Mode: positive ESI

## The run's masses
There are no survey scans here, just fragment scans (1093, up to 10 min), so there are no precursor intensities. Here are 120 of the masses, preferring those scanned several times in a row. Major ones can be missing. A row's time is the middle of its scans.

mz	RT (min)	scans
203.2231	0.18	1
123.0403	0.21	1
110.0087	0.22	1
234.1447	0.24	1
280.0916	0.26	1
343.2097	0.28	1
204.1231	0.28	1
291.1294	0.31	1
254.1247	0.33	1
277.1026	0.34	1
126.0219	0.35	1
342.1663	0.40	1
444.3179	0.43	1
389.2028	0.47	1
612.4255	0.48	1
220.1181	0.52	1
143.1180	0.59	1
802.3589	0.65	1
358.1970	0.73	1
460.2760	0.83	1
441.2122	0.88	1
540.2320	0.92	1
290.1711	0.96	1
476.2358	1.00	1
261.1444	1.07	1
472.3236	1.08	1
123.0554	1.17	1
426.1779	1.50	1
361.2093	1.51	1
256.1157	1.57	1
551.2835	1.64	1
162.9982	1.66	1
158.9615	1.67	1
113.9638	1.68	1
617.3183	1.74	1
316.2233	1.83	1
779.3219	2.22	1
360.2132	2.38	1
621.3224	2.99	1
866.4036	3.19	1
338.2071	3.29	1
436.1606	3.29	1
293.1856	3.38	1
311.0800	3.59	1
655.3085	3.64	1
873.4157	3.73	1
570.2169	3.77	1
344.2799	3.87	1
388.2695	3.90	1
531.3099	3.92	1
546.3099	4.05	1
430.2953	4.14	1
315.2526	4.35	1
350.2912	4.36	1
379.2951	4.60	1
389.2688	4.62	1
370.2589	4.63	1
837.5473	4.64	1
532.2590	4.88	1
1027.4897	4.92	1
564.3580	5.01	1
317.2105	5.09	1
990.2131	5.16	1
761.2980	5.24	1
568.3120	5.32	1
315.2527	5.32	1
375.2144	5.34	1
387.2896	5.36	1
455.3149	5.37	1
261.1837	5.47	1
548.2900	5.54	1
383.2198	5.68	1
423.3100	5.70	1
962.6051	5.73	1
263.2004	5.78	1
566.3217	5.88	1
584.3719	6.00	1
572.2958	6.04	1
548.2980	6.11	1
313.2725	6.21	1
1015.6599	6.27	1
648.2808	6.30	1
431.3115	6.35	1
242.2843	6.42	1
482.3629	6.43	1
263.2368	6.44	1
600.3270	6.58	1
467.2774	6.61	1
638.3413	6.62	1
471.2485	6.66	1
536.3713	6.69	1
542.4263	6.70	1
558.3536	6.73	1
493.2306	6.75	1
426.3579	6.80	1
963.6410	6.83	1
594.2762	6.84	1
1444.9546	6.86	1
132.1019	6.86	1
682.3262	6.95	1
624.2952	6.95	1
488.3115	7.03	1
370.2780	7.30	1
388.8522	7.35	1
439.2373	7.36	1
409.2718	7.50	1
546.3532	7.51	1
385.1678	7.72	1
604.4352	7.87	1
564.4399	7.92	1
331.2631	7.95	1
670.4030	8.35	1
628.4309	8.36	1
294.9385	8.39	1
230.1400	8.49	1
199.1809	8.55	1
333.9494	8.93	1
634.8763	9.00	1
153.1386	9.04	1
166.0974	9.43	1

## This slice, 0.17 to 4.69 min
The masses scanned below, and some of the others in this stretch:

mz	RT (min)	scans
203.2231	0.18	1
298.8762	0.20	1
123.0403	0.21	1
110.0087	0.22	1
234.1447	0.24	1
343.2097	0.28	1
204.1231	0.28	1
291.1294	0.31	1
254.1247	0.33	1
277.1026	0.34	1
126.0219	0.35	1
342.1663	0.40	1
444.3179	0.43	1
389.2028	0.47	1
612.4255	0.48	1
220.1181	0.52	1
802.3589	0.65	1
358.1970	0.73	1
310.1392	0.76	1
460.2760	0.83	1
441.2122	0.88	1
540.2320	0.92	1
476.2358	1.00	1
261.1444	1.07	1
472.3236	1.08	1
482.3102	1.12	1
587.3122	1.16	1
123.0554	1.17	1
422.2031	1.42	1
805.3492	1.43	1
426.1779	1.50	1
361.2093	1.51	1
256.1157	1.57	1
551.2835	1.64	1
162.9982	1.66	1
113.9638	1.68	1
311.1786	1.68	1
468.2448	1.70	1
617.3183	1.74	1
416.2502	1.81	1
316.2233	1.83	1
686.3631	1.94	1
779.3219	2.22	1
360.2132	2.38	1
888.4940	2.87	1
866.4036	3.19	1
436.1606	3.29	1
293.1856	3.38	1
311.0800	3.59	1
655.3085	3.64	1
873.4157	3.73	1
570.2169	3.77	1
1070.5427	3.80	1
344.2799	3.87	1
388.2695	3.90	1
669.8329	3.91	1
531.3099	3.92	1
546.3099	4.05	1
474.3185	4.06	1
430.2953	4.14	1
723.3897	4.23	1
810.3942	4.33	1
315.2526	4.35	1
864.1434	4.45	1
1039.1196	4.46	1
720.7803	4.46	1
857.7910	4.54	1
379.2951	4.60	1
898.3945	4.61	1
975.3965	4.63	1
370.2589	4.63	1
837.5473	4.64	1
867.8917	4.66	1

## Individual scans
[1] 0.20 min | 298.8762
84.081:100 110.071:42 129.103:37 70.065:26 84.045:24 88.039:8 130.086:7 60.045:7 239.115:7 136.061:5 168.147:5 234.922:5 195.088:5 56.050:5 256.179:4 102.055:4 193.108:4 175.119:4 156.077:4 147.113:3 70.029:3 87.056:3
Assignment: By mass alone: 88.039 C3H6NO2+, 84.081 C5H10N+, 84.045 C4H6NO+, 70.065 C4H8N+, 60.045 C2H6NO+. Often a marker: 84.081 (lysine or pipecolate immonium), 84.045 (glutamate or glutamine fragment), 70.065 (proline immonium); isomers are possible.

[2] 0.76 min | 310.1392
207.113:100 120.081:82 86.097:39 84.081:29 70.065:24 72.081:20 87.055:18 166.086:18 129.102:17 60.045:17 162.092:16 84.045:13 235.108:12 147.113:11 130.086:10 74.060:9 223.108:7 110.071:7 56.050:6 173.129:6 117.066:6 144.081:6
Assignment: [M+H]+ of C14H19N3O5; probably Ser-Phe-Gly, NC(CO)C(=O)NC(Cc1ccccc1)C(=O)NCC(=O)O or a near isomer. (p = 0.71).
Peak formulas, by exact mass: m/z 235.108 C12H15N2O3+; m/z 223.108 C11H15N2O3+; m/z 207.113 C11H15N2O2+; m/z 173.129 C8H17N2O2+; m/z 166.086 C9H12NO2+; m/z 162.092 C10H12NO+; m/z 147.113 C6H15N2O2+; m/z 144.081 C10H10N+; m/z 130.086 C6H12NO2+; m/z 129.102 C6H13N2O+; m/z 120.081 C8H10N+; m/z 117.066 C4H9N2O2+; m/z 110.071 C5H8N3+; m/z 87.055 C3H7N2O+; m/z 86.097 C5H12N+; m/z 84.081 C5H10N+; m/z 84.045 C4H6NO+; m/z 74.060 C3H8NO+; m/z 72.081 C4H10N+; m/z 70.065 C4H8N+; m/z 60.045 C2H6NO+; m/z 56.050 C3H6N+

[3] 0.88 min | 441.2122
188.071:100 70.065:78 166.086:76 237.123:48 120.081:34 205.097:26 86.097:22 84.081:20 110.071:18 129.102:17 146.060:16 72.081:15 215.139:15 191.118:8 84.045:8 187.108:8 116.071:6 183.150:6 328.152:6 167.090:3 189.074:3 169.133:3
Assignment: C23H29N4O5+; most likely C23H28N4O5 as [M+H]+. No structure assigned. (p = 0.73).
Peak formulas, by exact mass: m/z 237.123 C12H17N2O3+; m/z 215.139 C10H19N2O3+; m/z 205.097 C11H13N2O2+; m/z 191.118 C11H15N2O+; m/z 188.071 C11H10NO2+; m/z 187.108 C8H15N2O3+; m/z 183.150 C10H19N2O+; m/z 166.086 C9H12NO2+; m/z 146.060 C9H8NO+; m/z 129.102 C6H13N2O+; m/z 120.081 C8H10N+; m/z 116.071 C5H10NO2+; m/z 110.071 C5H8N3+; m/z 86.097 C5H12N+; m/z 84.081 C5H10N+; m/z 84.045 C4H6NO+; m/z 72.081 C4H10N+; m/z 70.065 C4H8N+

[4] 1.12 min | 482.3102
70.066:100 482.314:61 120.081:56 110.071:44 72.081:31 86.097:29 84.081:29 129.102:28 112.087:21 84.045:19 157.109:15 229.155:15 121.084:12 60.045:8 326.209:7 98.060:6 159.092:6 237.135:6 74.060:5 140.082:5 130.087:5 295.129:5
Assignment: By mass alone: 159.092 C10H11N2+, 120.081 C8H10N+, 112.087 C5H10N3+, 110.071 C5H8N3+, 98.060 C5H8NO+, 86.097 C5H12N+, 84.081 C5H10N+, 84.045 C4H6NO+, 74.060 C3H8NO+, 72.081 C4H10N+, 70.066 C4H8N+, 60.045 C2H6NO+. Often a marker: 120.081 (phenylalanine immonium), 110.071 (histidine immonium), 86.097 (leucine or isoleucine immonium); isomers are possible.

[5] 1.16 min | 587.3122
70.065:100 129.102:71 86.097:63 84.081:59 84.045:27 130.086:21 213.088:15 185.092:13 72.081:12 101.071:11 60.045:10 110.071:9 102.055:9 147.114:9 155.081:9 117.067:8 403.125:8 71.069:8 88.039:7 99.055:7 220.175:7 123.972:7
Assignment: By mass alone: 129.102 C6H13N2O+, 110.071 C5H8N3+, 102.055 C4H8NO2+, 101.071 C4H9N2O+, 99.055 C4H7N2O+, 88.039 C3H6NO2+, 86.097 C5H12N+, 84.081 C5H10N+, 84.045 C4H6NO+, 72.081 C4H10N+, 70.065 C4H8N+, 60.045 C2H6NO+. Often a marker: 86.097 (leucine or isoleucine immonium), 84.081 (lysine or pipecolate immonium), 84.045 (glutamate or glutamine fragment); isomers are possible. Tentative formulas, best first: C35H43N2O6+, score 0.19.

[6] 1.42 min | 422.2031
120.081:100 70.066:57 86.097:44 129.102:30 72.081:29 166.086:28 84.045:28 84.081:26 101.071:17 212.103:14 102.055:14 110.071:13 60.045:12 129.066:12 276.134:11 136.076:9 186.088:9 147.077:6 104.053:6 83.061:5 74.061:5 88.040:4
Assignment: C19H28N5O6+; most likely C19H27N5O6 as [M+H]+. No structure assigned. This scan alone may not settle the call. (p = 0.89).
Peak formulas, by exact mass: m/z 276.134 C14H18N3O3+; m/z 212.103 C9H14N3O3+; m/z 186.088 C7H12N3O3+; m/z 166.086 C9H12NO2+; m/z 147.077 C5H11N2O3+; m/z 136.076 C8H10NO+; m/z 129.102 C6H13N2O+; m/z 129.066 C5H9N2O2+; m/z 120.081 C8H10N+; m/z 110.071 C5H8N3+; m/z 102.055 C4H8NO2+; m/z 101.071 C4H9N2O+; m/z 88.040 C3H6NO2+; m/z 86.097 C5H12N+; m/z 84.081 C5H10N+; m/z 84.045 C4H6NO+; m/z 83.061 C4H7N2+; m/z 74.061 C3H8NO+; m/z 72.081 C4H10N+; m/z 70.066 C4H8N+; m/z 60.045 C2H6NO+

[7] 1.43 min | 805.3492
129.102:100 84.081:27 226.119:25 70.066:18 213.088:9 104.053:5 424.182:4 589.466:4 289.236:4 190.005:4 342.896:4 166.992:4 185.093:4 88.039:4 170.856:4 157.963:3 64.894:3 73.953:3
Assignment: By mass alone: 129.102 C6H13N2O+, 84.081 C5H10N+, 70.066 C4H8N+. Often a marker: 84.081 (lysine or pipecolate immonium), 70.066 (proline immonium); isomers are possible.

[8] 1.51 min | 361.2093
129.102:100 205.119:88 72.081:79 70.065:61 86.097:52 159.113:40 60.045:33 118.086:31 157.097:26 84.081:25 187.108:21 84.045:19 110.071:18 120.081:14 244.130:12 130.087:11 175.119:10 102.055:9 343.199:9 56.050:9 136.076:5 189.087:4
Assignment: C15H29N4O6+; most likely C15H28N4O6 as [M+H]+. No structure assigned. (p = 0.80).
Peak formulas, by exact mass: m/z 343.199 C15H27N4O5+; m/z 244.130 C10H18N3O4+; m/z 205.119 C8H17N2O4+; m/z 189.087 C7H13N2O4+; m/z 187.108 C8H15N2O3+; m/z 175.119 C6H15N4O2+; m/z 159.113 C7H15N2O2+; m/z 157.097 C7H13N2O2+; m/z 136.076 C8H10NO+; m/z 130.087 C6H12NO2+; m/z 129.102 C6H13N2O+; m/z 120.081 C8H10N+; m/z 118.086 C5H12NO2+; m/z 110.071 C5H8N3+; m/z 102.055 C4H8NO2+; m/z 86.097 C5H12N+; m/z 84.081 C5H10N+; m/z 84.045 C4H6NO+; m/z 72.081 C4H10N+; m/z 70.065 C4H8N+; m/z 60.045 C2H6NO+; m/z 56.050 C3H6N+
Candidates for C15H28N4O6 [M+H]+, with the chance of each: 17% CC(C)C(NC(=O)C(CO)NC(=O)C(NC(=O)CN)C(C)C)C(=O)O (in silico); 83% none of these

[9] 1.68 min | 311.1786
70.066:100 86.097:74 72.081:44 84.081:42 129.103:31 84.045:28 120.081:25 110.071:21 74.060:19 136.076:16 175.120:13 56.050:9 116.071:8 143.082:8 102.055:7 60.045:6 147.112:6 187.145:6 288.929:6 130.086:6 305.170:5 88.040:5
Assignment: Tentative formulas, best first: C16H27N2O2S+, score 0.53. If right, neutral C16H26N2O2S, [M+H]+. Under C16H27N2O2S+: fragment formulas: 187.145 C9H19N2O2+, 147.112 C6H15N2O2+, 143.082 C6H11N2O2+, 136.076 C8H10NO+, 130.086 C6H12NO2+, 129.103 C6H13N2O+, 120.081 C8H10N+, 116.071 C5H10NO2+, 102.055 C4H8NO2+, 88.040 C3H6NO2+, 86.097 C5H12N+, 84.081 C5H10N+, 84.045 C4H6NO+, 74.060 C3H8NO+, 72.081 C4H10N+, 70.066 C4H8N+, 60.045 C2H6NO+, 56.050 C3H6N+.

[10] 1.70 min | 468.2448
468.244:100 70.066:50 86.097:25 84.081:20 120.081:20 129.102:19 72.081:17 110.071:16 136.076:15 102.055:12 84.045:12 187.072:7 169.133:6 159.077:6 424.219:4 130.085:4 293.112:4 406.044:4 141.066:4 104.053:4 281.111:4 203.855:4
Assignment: By mass alone: 159.077 C6H11N2O3+, 141.066 C6H9N2O2+, 136.076 C8H10NO+, 129.102 C6H13N2O+, 120.081 C8H10N+, 110.071 C5H8N3+, 102.055 C4H8NO2+, 86.097 C5H12N+, 84.081 C5H10N+, 84.045 C4H6NO+, 72.081 C4H10N+, 70.066 C4H8N+. Often a marker: 136.076 (tyrosine immonium), 120.081 (phenylalanine immonium), 110.071 (histidine immonium); isomers are possible. Tentative formulas, best first: C21H34N5O7+, score 0.14.

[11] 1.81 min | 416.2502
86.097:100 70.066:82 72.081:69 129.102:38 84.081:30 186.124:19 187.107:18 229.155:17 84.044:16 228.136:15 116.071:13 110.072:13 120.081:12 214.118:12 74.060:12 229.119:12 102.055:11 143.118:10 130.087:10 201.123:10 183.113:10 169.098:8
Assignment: Ion formula probably C18H34N5O6+. (p = 0.74).
Peak formulas, by exact mass: m/z 229.155 C11H21N2O3+; m/z 229.119 C10H17N2O4+; m/z 214.118 C9H16N3O3+; m/z 201.123 C9H17N2O3+; m/z 187.107 C8H15N2O3+; m/z 186.124 C8H16N3O2+; m/z 183.113 C9H15N2O2+; m/z 169.098 C8H13N2O2+; m/z 143.118 C7H15N2O+; m/z 130.087 C6H12NO2+; m/z 129.102 C6H13N2O+; m/z 120.081 C8H10N+; m/z 116.071 C5H10NO2+; m/z 110.072 C5H8N3+; m/z 102.055 C4H8NO2+; m/z 86.097 C5H12N+; m/z 84.081 C5H10N+; m/z 84.044 C4H6NO+; m/z 74.060 C3H8NO+; m/z 72.081 C4H10N+; m/z 70.066 C4H8N+

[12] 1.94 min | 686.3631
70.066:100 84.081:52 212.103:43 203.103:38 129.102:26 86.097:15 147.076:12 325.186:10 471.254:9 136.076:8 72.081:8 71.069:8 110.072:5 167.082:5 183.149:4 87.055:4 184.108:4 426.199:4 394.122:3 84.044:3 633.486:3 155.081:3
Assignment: By mass alone: 147.076 C5H11N2O3+, 136.076 C8H10NO+, 129.102 C6H13N2O+, 86.097 C5H12N+, 84.081 C5H10N+, 72.081 C4H10N+, 70.066 C4H8N+. Often a marker: 84.081 (lysine or pipecolate immonium), 70.066 (proline immonium); isomers are possible.

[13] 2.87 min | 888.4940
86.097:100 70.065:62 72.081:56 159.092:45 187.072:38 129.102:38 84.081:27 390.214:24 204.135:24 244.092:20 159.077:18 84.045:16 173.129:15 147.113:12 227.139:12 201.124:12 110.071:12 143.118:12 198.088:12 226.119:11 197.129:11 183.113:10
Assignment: Ion formula probably C41H66N11O11+. (p = 0.65).
Peak formulas, by exact mass: m/z 227.139 C11H19N2O3+; m/z 226.119 C10H16N3O3+; m/z 204.135 C8H18N3O3+; m/z 201.124 C9H17N2O3+; m/z 198.088 C8H12N3O3+; m/z 197.129 C10H17N2O2+; m/z 187.072 C7H11N2O4+; m/z 183.113 C9H15N2O2+; m/z 173.129 C8H17N2O2+; m/z 159.092 C10H11N2+; m/z 159.077 C6H11N2O3+; m/z 147.113 C6H15N2O2+; m/z 143.118 C7H15N2O+; m/z 129.102 C6H13N2O+; m/z 110.071 C5H8N3+; m/z 86.097 C5H12N+; m/z 84.081 C5H10N+; m/z 84.045 C4H6NO+; m/z 72.081 C4H10N+; m/z 70.065 C4H8N+

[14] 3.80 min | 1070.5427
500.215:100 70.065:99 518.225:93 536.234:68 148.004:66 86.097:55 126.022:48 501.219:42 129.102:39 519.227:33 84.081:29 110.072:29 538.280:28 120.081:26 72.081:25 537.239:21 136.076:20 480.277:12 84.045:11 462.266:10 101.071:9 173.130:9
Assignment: By mass alone: 136.076 C8H10NO+, 129.102 C6H13N2O+, 120.081 C8H10N+, 110.072 C5H8N3+, 101.071 C4H9N2O+, 86.097 C5H12N+, 84.081 C5H10N+, 84.045 C4H6NO+, 72.081 C4H10N+, 70.065 C4H8N+. Often a marker: 136.076 (tyrosine immonium), 120.081 (phenylalanine immonium), 110.072 (histidine immonium); isomers are possible.

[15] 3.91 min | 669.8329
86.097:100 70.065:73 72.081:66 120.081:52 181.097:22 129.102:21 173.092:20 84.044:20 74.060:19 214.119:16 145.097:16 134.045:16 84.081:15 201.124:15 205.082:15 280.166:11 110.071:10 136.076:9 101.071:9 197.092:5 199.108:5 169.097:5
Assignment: By mass alone: 173.092 C7H13N2O3+, 145.097 C6H13N2O2+, 120.081 C8H10N+, 110.071 C5H8N3+, 101.071 C4H9N2O+, 86.097 C5H12N+, 84.081 C5H10N+, 84.044 C4H6NO+, 74.060 C3H8NO+, 72.081 C4H10N+, 70.065 C4H8N+. Often a marker: 120.081 (phenylalanine immonium), 86.097 (leucine or isoleucine immonium), 84.081 (lysine or pipecolate immonium); isomers are possible.

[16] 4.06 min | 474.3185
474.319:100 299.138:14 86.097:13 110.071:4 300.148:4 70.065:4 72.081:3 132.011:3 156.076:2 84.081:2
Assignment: C26H45NNaO5+; most likely C26H45NO5 as [M+Na]+. No structure assigned. (p = 0.91). Class: Steroids and steroid derivatives. This ion alone may not settle the call.
Peak formulas, by exact mass: m/z 474.319 C26H45NNaO5+ precursor; m/z 86.097 C5H12N+; m/z 84.081 C5H10N+; m/z 72.081 C4H10N+; m/z 70.065 C4H8N+

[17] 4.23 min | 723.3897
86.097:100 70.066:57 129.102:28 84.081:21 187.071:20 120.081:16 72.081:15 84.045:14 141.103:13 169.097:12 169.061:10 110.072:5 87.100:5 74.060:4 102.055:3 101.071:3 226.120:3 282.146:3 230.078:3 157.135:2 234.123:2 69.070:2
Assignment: By mass alone: 169.061 C7H9N2O3+, 141.103 C7H13N2O+, 129.102 C6H13N2O+, 120.081 C8H10N+, 86.097 C5H12N+, 84.081 C5H10N+, 84.045 C4H6NO+, 72.081 C4H10N+, 70.066 C4H8N+. Often a marker: 120.081 (phenylalanine immonium), 86.097 (leucine or isoleucine immonium), 84.081 (lysine or pipecolate immonium); isomers are possible.

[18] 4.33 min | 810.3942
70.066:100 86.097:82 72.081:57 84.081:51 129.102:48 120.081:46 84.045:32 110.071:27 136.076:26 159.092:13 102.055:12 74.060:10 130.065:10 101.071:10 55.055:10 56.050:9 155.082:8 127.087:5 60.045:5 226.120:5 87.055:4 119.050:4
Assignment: By mass alone: 159.092 C10H11N2+, 155.082 C7H11N2O2+, 136.076 C8H10NO+, 130.065 C9H8N+, 129.102 C6H13N2O+, 127.087 C6H11N2O+, 120.081 C8H10N+, 110.071 C5H8N3+, 102.055 C4H8NO2+, 101.071 C4H9N2O+, 86.097 C5H12N+, 84.081 C5H10N+, 84.045 C4H6NO+, 74.060 C3H8NO+, 72.081 C4H10N+, 70.066 C4H8N+, 60.045 C2H6NO+, 56.050 C3H6N+, 55.055 C4H7+. Often a marker: 136.076 (tyrosine immonium), 120.081 (phenylalanine immonium), 110.071 (histidine immonium); isomers are possible.

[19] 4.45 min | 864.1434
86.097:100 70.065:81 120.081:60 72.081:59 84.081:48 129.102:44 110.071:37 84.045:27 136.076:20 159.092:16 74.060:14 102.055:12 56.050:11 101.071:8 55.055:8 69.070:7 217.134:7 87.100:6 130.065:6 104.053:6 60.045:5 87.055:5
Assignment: By mass alone: 159.092 C10H11N2+, 136.076 C8H10NO+, 130.065 C9H8N+, 129.102 C6H13N2O+, 120.081 C8H10N+, 110.071 C5H8N3+, 102.055 C4H8NO2+, 101.071 C4H9N2O+, 86.097 C5H12N+, 84.081 C5H10N+, 84.045 C4H6NO+, 74.060 C3H8NO+, 72.081 C4H10N+, 70.065 C4H8N+, 69.070 C5H9+, 56.050 C3H6N+, 55.055 C4H7+. Often a marker: 159.092 (tryptophan immonium), 136.076 (tyrosine immonium), 120.081 (phenylalanine immonium); isomers are possible.

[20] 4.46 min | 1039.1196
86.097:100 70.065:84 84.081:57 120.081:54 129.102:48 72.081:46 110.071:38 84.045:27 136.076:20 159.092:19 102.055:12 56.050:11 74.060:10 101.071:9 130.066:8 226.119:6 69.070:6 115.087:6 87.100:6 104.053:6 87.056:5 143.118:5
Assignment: By mass alone: 159.092 C10H11N2+, 136.076 C8H10NO+, 130.066 C9H8N+, 129.102 C6H13N2O+, 120.081 C8H10N+, 115.087 C5H11N2O+, 110.071 C5H8N3+, 102.055 C4H8NO2+, 101.071 C4H9N2O+, 87.056 C3H7N2O+, 86.097 C5H12N+, 84.081 C5H10N+, 84.045 C4H6NO+, 74.060 C3H8NO+, 72.081 C4H10N+, 70.065 C4H8N+, 69.070 C5H9+, 56.050 C3H6N+. Often a marker: 159.092 (tryptophan immonium), 136.076 (tyrosine immonium), 120.081 (phenylalanine immonium); isomers are possible.

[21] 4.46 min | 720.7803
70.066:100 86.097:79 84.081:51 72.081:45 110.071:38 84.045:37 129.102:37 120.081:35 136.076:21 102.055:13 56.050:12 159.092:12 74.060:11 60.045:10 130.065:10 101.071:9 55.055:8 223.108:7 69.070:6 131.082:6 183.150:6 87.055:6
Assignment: By mass alone: 159.092 C10H11N2+, 136.076 C8H10NO+, 131.082 C5H11N2O2+, 130.065 C9H8N+, 129.102 C6H13N2O+, 120.081 C8H10N+, 110.071 C5H8N3+, 102.055 C4H8NO2+, 101.071 C4H9N2O+, 87.055 C3H7N2O+, 86.097 C5H12N+, 84.081 C5H10N+, 84.045 C4H6NO+, 74.060 C3H8NO+, 72.081 C4H10N+, 70.066 C4H8N+, 69.070 C5H9+, 60.045 C2H6NO+, 56.050 C3H6N+, 55.055 C4H7+. Often a marker: 136.076 (tyrosine immonium), 120.081 (phenylalanine immonium), 110.071 (histidine immonium); isomers are possible.

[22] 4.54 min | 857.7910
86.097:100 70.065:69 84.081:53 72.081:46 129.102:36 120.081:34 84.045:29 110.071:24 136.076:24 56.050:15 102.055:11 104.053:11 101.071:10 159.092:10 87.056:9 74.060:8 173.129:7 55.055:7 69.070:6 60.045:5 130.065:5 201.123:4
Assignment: By mass alone: 173.129 C8H17N2O2+, 159.092 C10H11N2+, 136.076 C8H10NO+, 120.081 C8H10N+, 110.071 C5H8N3+, 102.055 C4H8NO2+, 101.071 C4H9N2O+, 87.056 C3H7N2O+, 86.097 C5H12N+, 84.081 C5H10N+, 84.045 C4H6NO+, 74.060 C3H8NO+, 72.081 C4H10N+, 70.065 C4H8N+, 69.070 C5H9+, 56.050 C3H6N+, 55.055 C4H7+. Often a marker: 136.076 (tyrosine immonium), 120.081 (phenylalanine immonium), 110.071 (histidine immonium); isomers are possible.

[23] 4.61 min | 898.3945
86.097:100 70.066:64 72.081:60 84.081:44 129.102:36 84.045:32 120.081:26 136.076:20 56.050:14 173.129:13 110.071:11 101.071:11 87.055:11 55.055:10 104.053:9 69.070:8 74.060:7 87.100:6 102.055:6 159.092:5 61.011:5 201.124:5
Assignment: By mass alone: 173.129 C8H17N2O2+, 159.092 C10H11N2+, 136.076 C8H10NO+, 129.102 C6H13N2O+, 120.081 C8H10N+, 110.071 C5H8N3+, 102.055 C4H8NO2+, 101.071 C4H9N2O+, 87.055 C3H7N2O+, 86.097 C5H12N+, 84.081 C5H10N+, 84.045 C4H6NO+, 74.060 C3H8NO+, 72.081 C4H10N+, 70.066 C4H8N+, 69.070 C5H9+, 56.050 C3H6N+, 55.055 C4H7+. Often a marker: 136.076 (tyrosine immonium), 120.081 (phenylalanine immonium), 86.097 (leucine or isoleucine immonium); isomers are possible.

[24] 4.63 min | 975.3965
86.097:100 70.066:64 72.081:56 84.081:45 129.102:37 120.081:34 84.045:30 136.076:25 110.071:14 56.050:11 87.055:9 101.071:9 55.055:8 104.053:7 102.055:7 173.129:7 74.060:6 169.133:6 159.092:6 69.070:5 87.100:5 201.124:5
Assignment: By mass alone: 173.129 C8H17N2O2+, 159.092 C10H11N2+, 136.076 C8H10NO+, 129.102 C6H13N2O+, 120.081 C8H10N+, 110.071 C5H8N3+, 102.055 C4H8NO2+, 101.071 C4H9N2O+, 87.055 C3H7N2O+, 86.097 C5H12N+, 84.081 C5H10N+, 84.045 C4H6NO+, 74.060 C3H8NO+, 72.081 C4H10N+, 70.066 C4H8N+, 69.070 C5H9+, 56.050 C3H6N+, 55.055 C4H7+. Often a marker: 136.076 (tyrosine immonium), 120.081 (phenylalanine immonium), 86.097 (leucine or isoleucine immonium); isomers are possible.

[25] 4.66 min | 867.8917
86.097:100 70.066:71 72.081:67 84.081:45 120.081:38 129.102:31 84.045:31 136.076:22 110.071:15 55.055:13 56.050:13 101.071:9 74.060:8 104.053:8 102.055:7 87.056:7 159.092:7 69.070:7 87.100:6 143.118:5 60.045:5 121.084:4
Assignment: By mass alone: 159.092 C10H11N2+, 136.076 C8H10NO+, 129.102 C6H13N2O+, 120.081 C8H10N+, 110.071 C5H8N3+, 102.055 C4H8NO2+, 101.071 C4H9N2O+, 87.056 C3H7N2O+, 86.097 C5H12N+, 84.081 C5H10N+, 84.045 C4H6NO+, 74.060 C3H8NO+, 72.081 C4H10N+, 70.066 C4H8N+, 69.070 C5H9+, 56.050 C3H6N+, 55.055 C4H7+. Often a marker: 136.076 (tyrosine immonium), 120.081 (phenylalanine immonium), 110.071 (histidine immonium); isomers are possible.

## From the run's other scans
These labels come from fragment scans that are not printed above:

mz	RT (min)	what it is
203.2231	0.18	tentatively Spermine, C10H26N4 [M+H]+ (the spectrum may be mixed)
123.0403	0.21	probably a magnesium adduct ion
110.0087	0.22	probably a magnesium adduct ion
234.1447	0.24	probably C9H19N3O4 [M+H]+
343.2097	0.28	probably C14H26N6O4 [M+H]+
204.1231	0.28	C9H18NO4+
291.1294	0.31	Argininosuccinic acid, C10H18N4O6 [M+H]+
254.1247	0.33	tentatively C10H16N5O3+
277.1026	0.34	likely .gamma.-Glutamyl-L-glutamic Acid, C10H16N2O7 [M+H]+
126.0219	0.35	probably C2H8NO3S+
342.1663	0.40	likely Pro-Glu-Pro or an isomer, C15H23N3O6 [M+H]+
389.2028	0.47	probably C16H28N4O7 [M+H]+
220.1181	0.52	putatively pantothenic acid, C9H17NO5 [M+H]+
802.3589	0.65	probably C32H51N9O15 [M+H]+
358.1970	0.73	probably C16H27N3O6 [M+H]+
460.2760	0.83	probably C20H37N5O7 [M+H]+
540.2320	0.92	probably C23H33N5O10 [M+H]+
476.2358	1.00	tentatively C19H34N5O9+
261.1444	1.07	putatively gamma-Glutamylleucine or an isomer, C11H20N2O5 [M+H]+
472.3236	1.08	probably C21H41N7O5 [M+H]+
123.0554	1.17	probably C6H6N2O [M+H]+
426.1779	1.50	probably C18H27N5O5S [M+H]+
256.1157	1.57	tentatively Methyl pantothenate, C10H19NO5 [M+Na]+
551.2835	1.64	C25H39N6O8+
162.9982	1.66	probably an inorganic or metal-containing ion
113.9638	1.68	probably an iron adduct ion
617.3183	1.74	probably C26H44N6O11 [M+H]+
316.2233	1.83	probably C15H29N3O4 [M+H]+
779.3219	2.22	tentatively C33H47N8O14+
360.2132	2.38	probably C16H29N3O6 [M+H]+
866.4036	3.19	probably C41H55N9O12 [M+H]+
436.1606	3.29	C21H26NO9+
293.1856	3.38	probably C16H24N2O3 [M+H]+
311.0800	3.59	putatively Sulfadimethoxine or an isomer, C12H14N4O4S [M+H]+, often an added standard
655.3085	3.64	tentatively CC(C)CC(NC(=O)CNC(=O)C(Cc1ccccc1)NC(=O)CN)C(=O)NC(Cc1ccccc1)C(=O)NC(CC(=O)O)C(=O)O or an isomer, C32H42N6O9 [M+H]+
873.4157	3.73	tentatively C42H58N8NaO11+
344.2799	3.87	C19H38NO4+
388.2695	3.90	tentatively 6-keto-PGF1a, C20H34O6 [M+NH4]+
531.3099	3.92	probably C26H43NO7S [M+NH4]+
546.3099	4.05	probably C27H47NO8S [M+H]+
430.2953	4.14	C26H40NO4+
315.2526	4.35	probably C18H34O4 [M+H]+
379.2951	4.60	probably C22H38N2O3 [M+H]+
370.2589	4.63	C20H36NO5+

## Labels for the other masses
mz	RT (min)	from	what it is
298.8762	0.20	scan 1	no label
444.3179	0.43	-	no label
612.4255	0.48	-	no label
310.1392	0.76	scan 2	likely Ser-Phe-Gly or an isomer, C14H19N3O5 [M+H]+
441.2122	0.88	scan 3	probably C23H28N4O5 [M+H]+
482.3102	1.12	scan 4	no label
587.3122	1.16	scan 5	no label
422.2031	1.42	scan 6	probably C19H27N5O6 [M+H]+
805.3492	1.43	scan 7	no label
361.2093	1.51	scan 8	probably C15H28N4O6 [M+H]+
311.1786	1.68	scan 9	no label
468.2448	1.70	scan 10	no label
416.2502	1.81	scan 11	tentatively C18H34N5O6+
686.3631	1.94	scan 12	no label
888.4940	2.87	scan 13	tentatively C41H66N11O11+
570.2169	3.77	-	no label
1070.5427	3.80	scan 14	no label
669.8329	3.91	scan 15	no label
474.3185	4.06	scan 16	probably C26H45NO5 [M+Na]+
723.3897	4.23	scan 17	no label
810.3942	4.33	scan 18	no label
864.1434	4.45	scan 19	no label
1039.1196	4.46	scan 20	no label
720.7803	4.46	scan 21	no label
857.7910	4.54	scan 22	no label
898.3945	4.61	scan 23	no label
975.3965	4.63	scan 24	no label
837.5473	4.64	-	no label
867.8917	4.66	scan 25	no label